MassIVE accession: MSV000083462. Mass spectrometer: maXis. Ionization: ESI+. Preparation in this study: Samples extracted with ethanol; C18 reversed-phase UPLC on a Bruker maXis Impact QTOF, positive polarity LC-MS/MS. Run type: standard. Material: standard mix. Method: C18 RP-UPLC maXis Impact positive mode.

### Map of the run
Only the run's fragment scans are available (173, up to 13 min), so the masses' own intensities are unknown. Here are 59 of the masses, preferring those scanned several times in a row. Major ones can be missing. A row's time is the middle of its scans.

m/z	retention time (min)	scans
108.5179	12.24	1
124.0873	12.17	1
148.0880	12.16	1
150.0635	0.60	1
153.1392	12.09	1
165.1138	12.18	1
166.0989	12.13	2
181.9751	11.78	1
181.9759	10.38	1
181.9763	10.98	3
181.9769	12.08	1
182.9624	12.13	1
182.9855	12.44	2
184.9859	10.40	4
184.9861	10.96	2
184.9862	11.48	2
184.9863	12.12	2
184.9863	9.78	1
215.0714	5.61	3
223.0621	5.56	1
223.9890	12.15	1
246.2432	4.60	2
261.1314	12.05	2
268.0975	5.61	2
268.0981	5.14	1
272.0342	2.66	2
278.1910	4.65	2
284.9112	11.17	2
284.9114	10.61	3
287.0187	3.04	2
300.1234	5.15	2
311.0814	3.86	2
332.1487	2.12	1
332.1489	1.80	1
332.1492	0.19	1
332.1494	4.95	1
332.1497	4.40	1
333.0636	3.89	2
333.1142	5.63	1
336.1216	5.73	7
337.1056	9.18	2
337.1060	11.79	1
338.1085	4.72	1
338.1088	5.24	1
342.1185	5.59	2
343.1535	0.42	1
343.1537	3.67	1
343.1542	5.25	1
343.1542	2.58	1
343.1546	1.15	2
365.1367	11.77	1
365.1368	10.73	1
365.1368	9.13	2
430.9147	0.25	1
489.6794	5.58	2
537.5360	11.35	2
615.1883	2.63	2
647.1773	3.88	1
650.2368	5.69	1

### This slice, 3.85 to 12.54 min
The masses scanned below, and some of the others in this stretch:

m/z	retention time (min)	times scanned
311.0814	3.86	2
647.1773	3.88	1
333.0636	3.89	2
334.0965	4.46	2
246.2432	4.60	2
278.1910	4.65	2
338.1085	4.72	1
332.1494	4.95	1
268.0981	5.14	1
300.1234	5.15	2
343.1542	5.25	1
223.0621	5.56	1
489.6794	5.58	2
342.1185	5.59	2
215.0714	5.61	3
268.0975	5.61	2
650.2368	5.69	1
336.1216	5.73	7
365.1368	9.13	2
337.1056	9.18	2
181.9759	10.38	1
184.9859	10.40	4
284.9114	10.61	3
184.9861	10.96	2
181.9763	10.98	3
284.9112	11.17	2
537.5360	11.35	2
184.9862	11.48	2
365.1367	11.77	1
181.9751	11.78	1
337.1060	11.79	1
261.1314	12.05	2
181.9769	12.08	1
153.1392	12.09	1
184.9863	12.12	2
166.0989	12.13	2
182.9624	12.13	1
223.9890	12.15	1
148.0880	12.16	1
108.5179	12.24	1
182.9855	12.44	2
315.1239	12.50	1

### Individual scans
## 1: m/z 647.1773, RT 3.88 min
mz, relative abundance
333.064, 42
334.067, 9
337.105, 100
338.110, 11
Candidate ion formulas, none certain: C34H31O13+, score 0.17.

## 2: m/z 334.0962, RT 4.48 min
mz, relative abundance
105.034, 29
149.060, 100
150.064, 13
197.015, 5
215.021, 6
Candidate ion formulas, none certain: C15H17N3O4P+, score 0.08.

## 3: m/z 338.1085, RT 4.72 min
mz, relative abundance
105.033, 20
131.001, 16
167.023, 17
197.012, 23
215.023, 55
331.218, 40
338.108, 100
Ion formula probably C18H18NaO5+. The selected precursor is its M+1 isotope peak.

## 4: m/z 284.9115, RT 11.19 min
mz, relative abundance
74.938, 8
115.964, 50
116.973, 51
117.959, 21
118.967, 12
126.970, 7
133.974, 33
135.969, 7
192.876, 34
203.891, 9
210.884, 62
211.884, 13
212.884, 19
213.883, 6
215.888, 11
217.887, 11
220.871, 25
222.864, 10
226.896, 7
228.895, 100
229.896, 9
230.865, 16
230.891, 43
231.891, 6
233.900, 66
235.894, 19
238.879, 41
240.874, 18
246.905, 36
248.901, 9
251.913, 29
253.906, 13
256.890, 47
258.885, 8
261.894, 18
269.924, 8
Reads as inorganic or metal-containing ion.

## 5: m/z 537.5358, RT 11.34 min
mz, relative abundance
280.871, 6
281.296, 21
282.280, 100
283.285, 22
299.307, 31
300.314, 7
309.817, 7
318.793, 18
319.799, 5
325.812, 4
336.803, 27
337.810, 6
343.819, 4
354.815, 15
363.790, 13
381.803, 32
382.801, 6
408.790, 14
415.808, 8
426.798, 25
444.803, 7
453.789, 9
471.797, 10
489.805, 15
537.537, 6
Tentatively N-[2-(hexadecanoylamino)ethyl]hexadecanamide, CCCCCCCCCCCCCCCC(=O)NCCNC(=O)CCCCCCCCCCCCCCC or a related isomer (C34H68N2O2, [M+H]+).

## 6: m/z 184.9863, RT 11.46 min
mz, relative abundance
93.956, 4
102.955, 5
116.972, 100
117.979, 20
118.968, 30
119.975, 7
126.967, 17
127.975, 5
Reads as inorganic or metal-containing ion.

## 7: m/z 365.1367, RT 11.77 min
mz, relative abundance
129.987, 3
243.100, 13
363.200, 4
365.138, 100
Ion formula probably C20H22NaO5+.

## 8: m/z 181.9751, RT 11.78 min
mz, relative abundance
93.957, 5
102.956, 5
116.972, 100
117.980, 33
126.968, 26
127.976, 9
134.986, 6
Reads as inorganic or metal-containing ion.

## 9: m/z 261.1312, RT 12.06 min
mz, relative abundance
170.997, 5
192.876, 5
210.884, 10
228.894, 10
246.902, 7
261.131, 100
Reads as inorganic or metal-containing ion. A better scan would help confirm this.

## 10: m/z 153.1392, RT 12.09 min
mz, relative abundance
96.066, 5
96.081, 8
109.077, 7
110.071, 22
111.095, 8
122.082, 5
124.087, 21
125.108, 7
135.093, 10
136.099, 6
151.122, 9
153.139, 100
Ion formula C9H17N2+; adduct and structure open.

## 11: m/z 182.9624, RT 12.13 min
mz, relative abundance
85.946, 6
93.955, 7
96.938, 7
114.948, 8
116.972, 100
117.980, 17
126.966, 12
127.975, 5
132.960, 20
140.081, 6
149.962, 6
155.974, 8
Reads as inorganic or metal-containing ion.

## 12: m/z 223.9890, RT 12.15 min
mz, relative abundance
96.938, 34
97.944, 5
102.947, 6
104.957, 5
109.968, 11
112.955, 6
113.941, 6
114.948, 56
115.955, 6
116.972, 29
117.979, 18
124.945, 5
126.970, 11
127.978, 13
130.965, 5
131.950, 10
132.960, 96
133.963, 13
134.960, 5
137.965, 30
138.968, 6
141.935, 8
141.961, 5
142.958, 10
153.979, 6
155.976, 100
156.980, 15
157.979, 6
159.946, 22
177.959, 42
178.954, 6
Reads as inorganic or metal-containing ion.

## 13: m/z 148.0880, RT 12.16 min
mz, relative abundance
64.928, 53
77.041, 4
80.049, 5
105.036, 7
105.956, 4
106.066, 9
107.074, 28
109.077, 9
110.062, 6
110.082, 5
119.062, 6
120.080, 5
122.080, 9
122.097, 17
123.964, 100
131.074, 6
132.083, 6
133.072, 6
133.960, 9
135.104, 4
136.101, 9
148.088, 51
Ion formula probably C8H10N3+. May be an in-source fragment. Some main peaks are unassigned, so the spectrum may be mixed.

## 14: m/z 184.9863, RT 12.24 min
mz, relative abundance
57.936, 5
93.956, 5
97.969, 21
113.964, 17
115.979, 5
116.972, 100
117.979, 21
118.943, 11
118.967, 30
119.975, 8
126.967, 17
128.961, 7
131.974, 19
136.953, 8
Reads as inorganic or metal-containing ion.

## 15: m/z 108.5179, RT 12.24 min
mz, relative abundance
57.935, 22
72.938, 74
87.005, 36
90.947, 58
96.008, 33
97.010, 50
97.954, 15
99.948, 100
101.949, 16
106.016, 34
Reads as inorganic or metal-containing ion. A better scan would help confirm this.

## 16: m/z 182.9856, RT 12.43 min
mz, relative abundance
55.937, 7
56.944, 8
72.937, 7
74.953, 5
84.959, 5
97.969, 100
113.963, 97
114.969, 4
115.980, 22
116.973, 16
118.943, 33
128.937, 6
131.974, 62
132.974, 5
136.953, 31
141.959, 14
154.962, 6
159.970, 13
Reads as inorganic or metal-containing ion.

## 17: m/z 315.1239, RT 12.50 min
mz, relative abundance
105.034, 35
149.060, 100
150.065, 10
[M+H]+ of C18H18O5; probably Diethylene glycol dibenzoate, O=C(OCCOCCOC(=O)c1ccccc1)c1ccccc1 or a near isomer.
Possible structures for C18H18O5 [M+H]+ (probability): Diethylene glycol dibenzoate, O=C(OCCOCCOC(=O)c1ccccc1)c1ccccc1: 0.42; none of these: 0.58
Assigned peaks: 105.034 C7H5O+; 149.060 C9H9O2+ (C9H10O3 lost)

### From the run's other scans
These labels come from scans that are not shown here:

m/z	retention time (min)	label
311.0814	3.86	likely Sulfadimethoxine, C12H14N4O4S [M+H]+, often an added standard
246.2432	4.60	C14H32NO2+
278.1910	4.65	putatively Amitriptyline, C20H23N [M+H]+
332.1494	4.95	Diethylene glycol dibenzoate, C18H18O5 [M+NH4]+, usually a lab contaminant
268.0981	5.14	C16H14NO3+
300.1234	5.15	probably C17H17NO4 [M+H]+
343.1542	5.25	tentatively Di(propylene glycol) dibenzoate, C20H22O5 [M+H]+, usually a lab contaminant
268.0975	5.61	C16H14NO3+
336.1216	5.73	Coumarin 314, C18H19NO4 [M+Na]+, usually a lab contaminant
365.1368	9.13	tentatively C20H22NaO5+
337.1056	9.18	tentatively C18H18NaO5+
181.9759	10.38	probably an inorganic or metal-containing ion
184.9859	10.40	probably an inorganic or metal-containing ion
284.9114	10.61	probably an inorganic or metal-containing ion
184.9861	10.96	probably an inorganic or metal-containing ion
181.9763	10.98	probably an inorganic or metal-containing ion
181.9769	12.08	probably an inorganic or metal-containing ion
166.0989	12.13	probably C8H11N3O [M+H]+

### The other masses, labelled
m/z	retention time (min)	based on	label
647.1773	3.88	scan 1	not assigned
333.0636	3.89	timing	probably [M+Na]+ of the molecule that gives 311.0814 (likely Sulfadimethoxine), often an added standard
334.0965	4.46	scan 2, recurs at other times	not assigned (perhaps background, or a peak's tail)
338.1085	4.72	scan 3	perhaps an isotope peak of C18H18NaO5+
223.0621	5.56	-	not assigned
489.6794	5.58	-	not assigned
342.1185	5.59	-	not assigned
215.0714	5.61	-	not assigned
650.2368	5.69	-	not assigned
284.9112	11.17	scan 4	probably an inorganic or metal-containing ion
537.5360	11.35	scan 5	tentatively N-[2-(hexadecanoylamino)ethyl]hexadecanamide or an isomer, C34H68N2O2 [M+H]+, usually a lab contaminant
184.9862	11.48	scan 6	probably an inorganic or metal-containing ion
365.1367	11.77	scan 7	tentatively C20H22NaO5+
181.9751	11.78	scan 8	probably an inorganic or metal-containing ion
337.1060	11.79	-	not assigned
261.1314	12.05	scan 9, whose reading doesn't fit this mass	not assigned
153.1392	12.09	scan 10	probably C9H17N2+
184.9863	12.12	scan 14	probably an inorganic or metal-containing ion
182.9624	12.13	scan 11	probably an inorganic or metal-containing ion
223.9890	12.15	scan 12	probably an inorganic or metal-containing ion
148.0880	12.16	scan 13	tentatively C8H10N3+ (the spectrum may be mixed)
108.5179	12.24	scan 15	probably an inorganic or metal-containing ion
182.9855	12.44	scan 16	probably an inorganic or metal-containing ion
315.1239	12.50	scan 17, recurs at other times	likely Diethylene glycol dibenzoate or an isomer, C18H18O5 [M+H]+, usually a lab contaminant (perhaps background, or a peak's tail)

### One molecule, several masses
- At 3.86 min, 2 masses probably come from one molecule, likely Sulfadimethoxine (C12H14N4O4S), often an added standard: 311.0814 [M+H]+ and 333.0636 [M+Na]+.